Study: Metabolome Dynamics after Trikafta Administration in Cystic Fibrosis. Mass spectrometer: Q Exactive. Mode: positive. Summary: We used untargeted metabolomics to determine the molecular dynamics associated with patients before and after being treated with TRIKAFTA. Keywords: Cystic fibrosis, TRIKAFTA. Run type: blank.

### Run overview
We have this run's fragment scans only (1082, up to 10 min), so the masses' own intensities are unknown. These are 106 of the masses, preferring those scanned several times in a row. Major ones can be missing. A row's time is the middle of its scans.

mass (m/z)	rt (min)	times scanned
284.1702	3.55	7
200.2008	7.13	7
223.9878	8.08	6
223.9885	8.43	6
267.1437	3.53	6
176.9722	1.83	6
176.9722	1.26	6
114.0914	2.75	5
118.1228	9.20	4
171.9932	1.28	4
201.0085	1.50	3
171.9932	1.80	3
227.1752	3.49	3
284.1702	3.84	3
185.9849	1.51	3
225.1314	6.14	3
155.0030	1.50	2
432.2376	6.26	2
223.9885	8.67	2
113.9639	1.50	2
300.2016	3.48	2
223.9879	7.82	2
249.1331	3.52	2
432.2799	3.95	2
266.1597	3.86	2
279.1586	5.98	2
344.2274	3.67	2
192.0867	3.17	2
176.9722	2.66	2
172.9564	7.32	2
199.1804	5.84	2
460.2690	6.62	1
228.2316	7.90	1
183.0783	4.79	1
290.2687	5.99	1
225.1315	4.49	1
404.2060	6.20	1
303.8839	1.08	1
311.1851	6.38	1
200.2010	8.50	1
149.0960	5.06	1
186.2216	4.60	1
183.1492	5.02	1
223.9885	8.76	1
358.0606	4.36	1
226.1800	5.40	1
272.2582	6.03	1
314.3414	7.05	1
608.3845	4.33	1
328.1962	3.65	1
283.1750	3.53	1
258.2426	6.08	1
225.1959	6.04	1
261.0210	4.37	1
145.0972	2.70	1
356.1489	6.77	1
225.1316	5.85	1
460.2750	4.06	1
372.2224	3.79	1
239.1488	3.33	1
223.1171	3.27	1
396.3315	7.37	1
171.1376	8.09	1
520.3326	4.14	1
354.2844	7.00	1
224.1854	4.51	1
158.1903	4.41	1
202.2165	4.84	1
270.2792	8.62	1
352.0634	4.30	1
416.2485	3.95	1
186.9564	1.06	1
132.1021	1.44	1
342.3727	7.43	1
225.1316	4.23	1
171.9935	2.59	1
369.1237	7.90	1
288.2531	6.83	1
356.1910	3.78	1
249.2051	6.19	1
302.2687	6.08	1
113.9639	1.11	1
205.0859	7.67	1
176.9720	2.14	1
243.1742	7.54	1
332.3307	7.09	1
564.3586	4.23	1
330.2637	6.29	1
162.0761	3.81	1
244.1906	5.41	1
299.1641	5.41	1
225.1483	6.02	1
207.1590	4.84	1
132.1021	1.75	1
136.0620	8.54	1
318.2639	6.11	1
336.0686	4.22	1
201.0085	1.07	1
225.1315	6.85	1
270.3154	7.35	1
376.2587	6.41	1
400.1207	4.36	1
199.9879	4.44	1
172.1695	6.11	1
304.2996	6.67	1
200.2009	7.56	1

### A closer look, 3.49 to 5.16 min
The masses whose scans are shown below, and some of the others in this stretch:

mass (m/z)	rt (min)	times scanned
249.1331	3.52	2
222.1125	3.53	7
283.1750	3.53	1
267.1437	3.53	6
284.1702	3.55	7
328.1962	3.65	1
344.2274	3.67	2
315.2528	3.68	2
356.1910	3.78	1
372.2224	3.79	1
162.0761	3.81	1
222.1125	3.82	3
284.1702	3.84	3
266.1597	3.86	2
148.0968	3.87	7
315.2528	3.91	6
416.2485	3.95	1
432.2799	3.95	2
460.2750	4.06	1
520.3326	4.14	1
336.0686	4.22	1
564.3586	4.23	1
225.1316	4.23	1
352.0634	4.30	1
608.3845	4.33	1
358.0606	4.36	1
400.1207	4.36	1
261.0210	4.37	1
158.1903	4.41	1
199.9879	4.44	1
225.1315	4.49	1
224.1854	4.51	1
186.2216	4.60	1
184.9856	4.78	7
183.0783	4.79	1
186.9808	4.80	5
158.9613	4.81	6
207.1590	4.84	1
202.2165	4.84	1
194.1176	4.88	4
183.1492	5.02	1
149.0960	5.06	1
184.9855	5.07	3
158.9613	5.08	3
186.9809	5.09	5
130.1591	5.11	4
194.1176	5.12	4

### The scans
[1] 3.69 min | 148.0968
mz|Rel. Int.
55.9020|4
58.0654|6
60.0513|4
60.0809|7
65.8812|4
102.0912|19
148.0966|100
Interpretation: The ion is C6H14NO3+.
Peaks:
  58.0654: C3H8N+
  60.0809: C3H10N+
  102.0912: C5H12NO+
  148.0966: C6H14NO3+ (precursor)

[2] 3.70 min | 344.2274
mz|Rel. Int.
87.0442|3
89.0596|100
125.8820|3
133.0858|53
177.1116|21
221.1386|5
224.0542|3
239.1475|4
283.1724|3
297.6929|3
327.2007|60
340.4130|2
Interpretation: heptaethylene glycol, OCCOCCOCCOCCOCCOCCOCCO; C14H30O8, [M+NH4]+. No standard was run. Class: Organooxygen compounds.
Possible structures for C14H30O8 [M+NH4]+ (probability):
  heptaethylene glycol, OCCOCCOCCOCCOCCOCCOCCO (0.96)
  something else (0.04)
Peaks:
  89.0596: C4H9O2+ (*CCOCCO)
  133.0858: C6H13O3+ (*CCOCCOCCO)
  177.1116: C8H17O4+ (*CCOCCOCCOCCO)
  327.2007: C14H31O8+

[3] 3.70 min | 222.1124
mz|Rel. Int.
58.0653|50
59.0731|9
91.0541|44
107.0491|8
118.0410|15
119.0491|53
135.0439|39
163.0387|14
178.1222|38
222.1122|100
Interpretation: The ion is C12H16NO3+.
Peaks:
  58.0653: C3H8N+
  91.0541: C7H7+
  107.0491: C7H7O+
  118.0410: C8H6O+•
  119.0491: C8H7O+
  135.0439: C8H7O2+
  163.0387: C9H7O3+
  178.1222: C11H16NO+
  222.1122: C12H16NO3+ (precursor)

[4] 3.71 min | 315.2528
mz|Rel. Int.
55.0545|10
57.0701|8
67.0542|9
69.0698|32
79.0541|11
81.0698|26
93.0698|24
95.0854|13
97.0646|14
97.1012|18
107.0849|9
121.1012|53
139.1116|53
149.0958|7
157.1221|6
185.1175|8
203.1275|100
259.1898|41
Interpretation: Neutral formula C18H34O4 ([M+H]+); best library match Dibutyl sebacate, SMILES CCCCOC(=O)CCCCCCCCC(=O)OCCCC.
Peaks:
  55.0545: C4H7+
  57.0701: C4H9+ (*CCCC)
  67.0542: C5H7+
  69.0698: C5H9+
  79.0541: C6H7+
  81.0698: C6H9+
  93.0698: C7H9+
  95.0854: C7H11+
  97.0646: C6H9O+
  97.1012: C7H13+
  107.0849: C8H11+
  121.1012: C9H13+
  139.1116: C9H15O+
  149.0958: C10H13O+
  157.1221: C9H17O2+ (*CCCCC(=O)OCCCC)
  185.1175: C10H17O3+
  203.1275: C10H19O4+
  259.1898: C14H27O4+ (*OC(=O)CCCCCCCCC(=O)OCCCC)

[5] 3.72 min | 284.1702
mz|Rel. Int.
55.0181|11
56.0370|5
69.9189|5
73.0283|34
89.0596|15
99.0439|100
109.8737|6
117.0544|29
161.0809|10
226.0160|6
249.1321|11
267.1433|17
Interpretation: Ion C11H26NO7+, likely [M+NH4]+ of C11H22O7; structure open.
Possible structures for C11H22O7 [M+NH4]+ (probability):
  O=C(O)CCOCCOCCOCCOCCO (in silico) (0.10)
  O=C(CCOCCOCCOCCO)OCCO (in silico) (0.05)
  something else (0.85)
Peaks:
  55.0181: C3H3O+
  73.0283: C3H5O2+
  89.0596: C4H9O2+
  99.0439: C5H7O2+
  117.0544: C5H9O3+
  249.1321: C11H21O6+
  267.1433: C11H23O7+

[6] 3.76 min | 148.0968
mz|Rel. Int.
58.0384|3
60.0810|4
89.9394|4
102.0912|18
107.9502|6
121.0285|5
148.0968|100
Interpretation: The ion is C6H14NO3+.
Peaks:
  60.0810: C3H10N+
  102.0912: C5H12NO+
  148.0968: C6H14NO3+ (precursor)

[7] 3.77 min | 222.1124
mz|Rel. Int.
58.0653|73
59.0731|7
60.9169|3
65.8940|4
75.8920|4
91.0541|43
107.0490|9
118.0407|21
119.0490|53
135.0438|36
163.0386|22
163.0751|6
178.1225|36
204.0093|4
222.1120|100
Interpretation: The ion is C12H16NO3+.
Peaks:
  58.0653: C3H8N+
  91.0541: C7H7+
  107.0490: C7H7O+
  118.0407: C8H6O+•
  119.0490: C8H7O+
  135.0438: C8H7O2+
  163.0386: C9H7O3+
  163.0751: C10H11O2+
  178.1225: C11H16NO+
  222.1120: C12H16NO3+ (precursor)

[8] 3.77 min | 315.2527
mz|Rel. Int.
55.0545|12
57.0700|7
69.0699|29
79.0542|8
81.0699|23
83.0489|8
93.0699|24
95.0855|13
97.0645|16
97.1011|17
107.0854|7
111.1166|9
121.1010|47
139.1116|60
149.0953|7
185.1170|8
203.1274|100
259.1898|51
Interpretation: Putatively Dibutyl sebacate (C18H34O4, [M+H]+): CCCCOC(=O)CCCCCCCCC(=O)OCCCC.
Peaks:
  55.0545: C4H7+
  57.0700: C4H9+ (*CCCC)
  69.0699: C5H9+
  79.0542: C6H7+
  81.0699: C6H9+
  83.0489: C5H7O+
  93.0699: C7H9+
  95.0855: C7H11+
  97.0645: C6H9O+
  97.1011: C7H13+
  107.0854: C8H11+
  111.1166: C8H15+
  121.1010: C9H13+
  139.1116: C9H15O+
  149.0953: C10H13O+
  185.1170: C10H17O3+
  203.1274: C10H19O4+
  259.1898: C14H27O4+ (*OC(=O)CCCCCCCCC(=O)OCCCC)

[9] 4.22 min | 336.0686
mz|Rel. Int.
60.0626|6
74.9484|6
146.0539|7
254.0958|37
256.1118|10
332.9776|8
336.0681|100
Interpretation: Ion C19H14NO3S+, likely [M+H]+ of C19H13NO3S; structure open.
Possible structures for C19H13NO3S [M+H]+ (probability):
  3-benzo[b]quinolizin-5-ium-11-ylbenzenesulfonic acid, O=S(=O)([O-])c1cccc(-c2c3ccccc3c[n+]3ccccc23)c1 (0.42)
  2-phenanthridin-6-ylbenzenesulfonic acid, O=S(=O)(O)c1ccccc1-c1nc2ccccc2c2ccccc12 (0.07)
  something else (0.51)
Peaks:
  254.0958: C19H12N+
  256.1118: C19H14N+
  336.0681: C19H14NO3S+ (precursor)

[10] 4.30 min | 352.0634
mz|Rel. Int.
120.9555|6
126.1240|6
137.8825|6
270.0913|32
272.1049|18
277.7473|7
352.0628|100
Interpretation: Ion formula probably C19H14NO4S+. This scan alone may not settle the call.

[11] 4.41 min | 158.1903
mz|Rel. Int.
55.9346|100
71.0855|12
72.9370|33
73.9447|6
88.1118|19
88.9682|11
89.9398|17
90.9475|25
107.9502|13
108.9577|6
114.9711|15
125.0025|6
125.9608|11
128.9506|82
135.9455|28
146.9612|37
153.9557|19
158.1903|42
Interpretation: Ion formula probably C10H24N+. This spectrum alone may not be enough to confirm it. Much of the strong signal is not assigned to this ion.

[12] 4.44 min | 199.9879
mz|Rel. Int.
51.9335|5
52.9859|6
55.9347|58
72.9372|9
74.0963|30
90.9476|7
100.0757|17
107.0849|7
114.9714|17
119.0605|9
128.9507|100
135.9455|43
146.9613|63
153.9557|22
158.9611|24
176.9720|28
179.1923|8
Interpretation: Reads as inorganic or metal-containing ion.

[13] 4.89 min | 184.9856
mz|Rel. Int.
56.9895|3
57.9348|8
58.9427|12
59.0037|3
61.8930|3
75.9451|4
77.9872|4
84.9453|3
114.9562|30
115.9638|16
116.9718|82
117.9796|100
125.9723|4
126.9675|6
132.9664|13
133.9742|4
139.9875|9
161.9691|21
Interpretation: Reads as inorganic or metal-containing ion.

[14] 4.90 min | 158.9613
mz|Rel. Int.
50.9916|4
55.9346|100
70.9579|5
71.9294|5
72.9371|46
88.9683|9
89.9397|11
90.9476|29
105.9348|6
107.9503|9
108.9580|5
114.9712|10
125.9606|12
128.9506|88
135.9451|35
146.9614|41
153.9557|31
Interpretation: Reads as salt cluster ion.

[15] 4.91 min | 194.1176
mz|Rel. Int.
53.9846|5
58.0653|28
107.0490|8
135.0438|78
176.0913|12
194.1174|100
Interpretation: [M]+ of C11H16NO2; best candidate, uncertain: (4-carboxyphenyl)methyl-trimethylazanium, C[N+](C)(C)Cc1ccc(C(=O)O)cc1.
Possible structures for C11H16NO2 [M]+ (probability):
  (4-carboxyphenyl)methyl-trimethylazanium, C[N+](C)(C)Cc1ccc(C(=O)O)cc1 (0.57)
  (3-carboxyphenyl)methyl-trimethylazanium, C[N+](C)(C)Cc1cccc(C(=O)O)c1 (0.06)
  something else (0.37)
Peaks:
  58.0653: C3H8N+
  107.0490: C7H7O+
  135.0438: C8H7O2+
  194.1174: C11H16NO2+ (precursor)

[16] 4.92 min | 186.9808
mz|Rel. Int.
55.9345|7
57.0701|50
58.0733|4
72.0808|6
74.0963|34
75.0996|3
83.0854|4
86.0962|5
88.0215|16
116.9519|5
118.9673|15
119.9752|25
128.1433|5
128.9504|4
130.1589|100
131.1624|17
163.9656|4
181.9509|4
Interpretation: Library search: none. No confident formula.

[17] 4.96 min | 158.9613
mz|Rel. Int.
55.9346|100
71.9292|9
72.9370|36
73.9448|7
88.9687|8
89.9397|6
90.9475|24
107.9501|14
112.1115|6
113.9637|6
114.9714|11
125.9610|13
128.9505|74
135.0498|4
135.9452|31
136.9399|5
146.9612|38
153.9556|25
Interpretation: Reads as salt cluster ion.

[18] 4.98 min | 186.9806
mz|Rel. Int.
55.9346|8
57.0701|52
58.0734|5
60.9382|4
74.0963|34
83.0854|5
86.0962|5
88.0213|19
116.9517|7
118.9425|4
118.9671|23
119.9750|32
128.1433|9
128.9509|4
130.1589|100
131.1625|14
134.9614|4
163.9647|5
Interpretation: Reads as inorganic or metal-containing ion. This scan alone may not settle the call.

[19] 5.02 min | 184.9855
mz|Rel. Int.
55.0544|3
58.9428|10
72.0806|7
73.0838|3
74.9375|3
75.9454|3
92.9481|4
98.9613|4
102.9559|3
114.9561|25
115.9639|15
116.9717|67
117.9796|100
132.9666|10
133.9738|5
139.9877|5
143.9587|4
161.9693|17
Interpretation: Reads as inorganic or metal-containing ion.

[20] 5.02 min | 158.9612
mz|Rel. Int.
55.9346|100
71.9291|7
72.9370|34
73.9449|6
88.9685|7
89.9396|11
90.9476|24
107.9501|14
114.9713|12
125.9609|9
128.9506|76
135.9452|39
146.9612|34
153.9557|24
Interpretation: Reads as inorganic or metal-containing ion.

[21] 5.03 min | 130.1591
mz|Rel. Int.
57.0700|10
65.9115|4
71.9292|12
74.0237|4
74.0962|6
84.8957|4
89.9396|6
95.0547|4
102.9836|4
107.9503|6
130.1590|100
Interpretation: The ion is C8H20N+.

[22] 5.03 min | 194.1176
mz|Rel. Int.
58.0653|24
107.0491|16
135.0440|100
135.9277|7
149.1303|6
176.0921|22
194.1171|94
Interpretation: [M]+ of C11H16NO2; best candidate, uncertain: (4-carboxyphenyl)methyl-trimethylazanium, C[N+](C)(C)Cc1ccc(C(=O)O)cc1.
Possible structures for C11H16NO2 [M]+ (probability):
  (4-carboxyphenyl)methyl-trimethylazanium, C[N+](C)(C)Cc1ccc(C(=O)O)cc1 (0.56)
  (3-carboxyphenyl)methyl-trimethylazanium, C[N+](C)(C)Cc1cccc(C(=O)O)c1 (0.06)
  something else (0.38)
Peaks:
  58.0653: C3H8N+
  107.0491: C7H7O+
  135.0440: C8H7O2+
  194.1171: C11H16NO2+ (precursor)

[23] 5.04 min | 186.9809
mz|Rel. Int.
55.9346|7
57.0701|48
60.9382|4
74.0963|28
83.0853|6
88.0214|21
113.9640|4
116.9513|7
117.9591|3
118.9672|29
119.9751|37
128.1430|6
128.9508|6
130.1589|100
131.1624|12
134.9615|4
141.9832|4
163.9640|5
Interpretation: Reads as inorganic or metal-containing ion. This scan alone may not settle the call.

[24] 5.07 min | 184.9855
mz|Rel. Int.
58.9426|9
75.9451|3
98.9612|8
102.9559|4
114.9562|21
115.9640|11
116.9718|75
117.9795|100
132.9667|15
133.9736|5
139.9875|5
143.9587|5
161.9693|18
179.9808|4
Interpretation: Reads as inorganic or metal-containing ion.

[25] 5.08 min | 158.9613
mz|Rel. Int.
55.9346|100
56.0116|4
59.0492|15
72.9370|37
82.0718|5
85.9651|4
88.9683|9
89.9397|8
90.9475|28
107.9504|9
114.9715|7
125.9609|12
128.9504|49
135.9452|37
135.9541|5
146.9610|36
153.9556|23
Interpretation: Reads as salt cluster ion.

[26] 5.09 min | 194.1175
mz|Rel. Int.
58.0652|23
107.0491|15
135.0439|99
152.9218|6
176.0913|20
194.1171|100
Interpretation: [M]+ of C11H16NO2; best candidate, uncertain: (4-carboxyphenyl)methyl-trimethylazanium, C[N+](C)(C)Cc1ccc(C(=O)O)cc1.
Possible structures for C11H16NO2 [M]+ (probability):
  (4-carboxyphenyl)methyl-trimethylazanium, C[N+](C)(C)Cc1ccc(C(=O)O)cc1 (0.57)
  (3-carboxyphenyl)methyl-trimethylazanium, C[N+](C)(C)Cc1cccc(C(=O)O)c1 (0.06)
  something else (0.37)
Peaks:
  58.0652: C3H8N+
  107.0491: C7H7O+
  135.0439: C8H7O2+
  194.1171: C11H16NO2+ (precursor)

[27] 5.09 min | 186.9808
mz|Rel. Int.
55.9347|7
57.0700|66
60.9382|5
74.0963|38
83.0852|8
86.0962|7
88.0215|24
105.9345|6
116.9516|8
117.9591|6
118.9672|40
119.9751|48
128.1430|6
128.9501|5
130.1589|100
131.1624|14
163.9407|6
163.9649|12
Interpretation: Reads as inorganic or metal-containing ion. This scan alone may not settle the call.

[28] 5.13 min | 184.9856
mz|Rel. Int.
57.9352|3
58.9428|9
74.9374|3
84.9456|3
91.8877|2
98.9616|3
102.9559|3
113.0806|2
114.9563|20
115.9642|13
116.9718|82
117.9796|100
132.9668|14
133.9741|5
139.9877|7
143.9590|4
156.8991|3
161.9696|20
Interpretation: Reads as inorganic or metal-containing ion.

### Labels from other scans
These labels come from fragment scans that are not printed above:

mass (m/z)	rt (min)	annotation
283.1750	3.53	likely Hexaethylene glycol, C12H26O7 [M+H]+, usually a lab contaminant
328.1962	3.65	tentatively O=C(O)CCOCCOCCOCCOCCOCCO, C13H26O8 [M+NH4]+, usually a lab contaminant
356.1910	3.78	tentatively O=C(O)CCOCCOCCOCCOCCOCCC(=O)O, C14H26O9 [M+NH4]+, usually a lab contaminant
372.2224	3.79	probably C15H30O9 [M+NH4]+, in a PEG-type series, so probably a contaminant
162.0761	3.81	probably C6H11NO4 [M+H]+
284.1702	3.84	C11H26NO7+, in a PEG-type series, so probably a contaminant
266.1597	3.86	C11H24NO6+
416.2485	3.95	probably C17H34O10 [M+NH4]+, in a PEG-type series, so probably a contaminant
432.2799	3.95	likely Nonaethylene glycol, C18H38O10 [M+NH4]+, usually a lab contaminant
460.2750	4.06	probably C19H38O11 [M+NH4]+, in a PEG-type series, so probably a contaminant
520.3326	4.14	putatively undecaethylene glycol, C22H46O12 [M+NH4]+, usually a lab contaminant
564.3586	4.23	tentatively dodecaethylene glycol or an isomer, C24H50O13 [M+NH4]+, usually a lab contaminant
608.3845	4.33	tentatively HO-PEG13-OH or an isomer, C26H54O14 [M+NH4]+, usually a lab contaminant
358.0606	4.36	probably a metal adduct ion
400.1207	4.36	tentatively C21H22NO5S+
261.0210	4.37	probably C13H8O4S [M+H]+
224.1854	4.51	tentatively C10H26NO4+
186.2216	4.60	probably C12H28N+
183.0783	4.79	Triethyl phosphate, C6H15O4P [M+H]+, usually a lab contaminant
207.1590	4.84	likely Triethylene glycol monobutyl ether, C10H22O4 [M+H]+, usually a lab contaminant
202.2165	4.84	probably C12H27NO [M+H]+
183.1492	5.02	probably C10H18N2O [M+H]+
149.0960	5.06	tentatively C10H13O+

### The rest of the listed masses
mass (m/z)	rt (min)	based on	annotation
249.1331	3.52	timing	probably [M+H-H2O]+ of the molecule that gives 284.1702 (C11H22O7), in a PEG-type series, so probably a contaminant
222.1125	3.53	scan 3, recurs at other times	C12H16NO3+ (perhaps background, or a peak's tail)
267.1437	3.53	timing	probably [M+H]+ of the molecule that gives 284.1702 (C11H22O7), in a PEG-type series, so probably a contaminant
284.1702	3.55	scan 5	probably C11H22O7 [M+NH4]+, in a PEG-type series, so probably a contaminant
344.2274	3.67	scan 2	heptaethylene glycol, C14H30O8 [M+NH4]+, usually a lab contaminant
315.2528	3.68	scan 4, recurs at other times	putatively Dibutyl sebacate, C18H34O4 [M+H]+, usually a lab contaminant (perhaps background, or a peak's tail)
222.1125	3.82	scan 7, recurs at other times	C12H16NO3+ (perhaps background, or a peak's tail)
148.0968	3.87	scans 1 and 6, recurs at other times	C6H14NO3+ (perhaps background, or a peak's tail)
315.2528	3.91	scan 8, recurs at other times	putatively Dibutyl sebacate, C18H34O4 [M+H]+, usually a lab contaminant (perhaps background, or a peak's tail)
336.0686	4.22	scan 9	probably C19H13NO3S [M+H]+
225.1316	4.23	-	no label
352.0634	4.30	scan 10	tentatively C19H14NO4S+
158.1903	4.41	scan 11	tentatively C10H24N+ (the spectrum may be mixed)
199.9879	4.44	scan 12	probably an inorganic or metal-containing ion
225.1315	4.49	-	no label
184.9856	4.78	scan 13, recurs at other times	probably an inorganic or metal-containing ion (perhaps background, or a peak's tail)
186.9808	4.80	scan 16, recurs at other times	no label (perhaps background, or a peak's tail)
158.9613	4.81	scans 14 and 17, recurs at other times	probably a salt cluster ion (perhaps background, or a peak's tail)
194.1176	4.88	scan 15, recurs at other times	tentatively (4-carboxyphenyl)methyl-trimethylazanium, C11H16NO2 [M]+, usually a lab contaminant (perhaps background, or a peak's tail)
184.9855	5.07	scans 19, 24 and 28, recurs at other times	probably an inorganic or metal-containing ion (perhaps background, or a peak's tail)
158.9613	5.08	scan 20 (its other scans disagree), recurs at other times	probably an inorganic or metal-containing ion (perhaps background, or a peak's tail)
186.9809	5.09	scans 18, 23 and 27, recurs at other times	probably an inorganic or metal-containing ion (perhaps background, or a peak's tail)
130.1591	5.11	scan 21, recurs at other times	probably C8H20N+ (perhaps background, or a peak's tail)
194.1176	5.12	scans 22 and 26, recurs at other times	tentatively (4-carboxyphenyl)methyl-trimethylazanium, C11H16NO2 [M]+, usually a lab contaminant (perhaps background, or a peak's tail)

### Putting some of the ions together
- At 3.55 min, 3 masses probably come from one molecule, C11H22O7, in a PEG-type series, so probably a contaminant: 284.1702 [M+NH4]+, 267.1437 [M+H]+ and 249.1331 [M+H-H2O]+.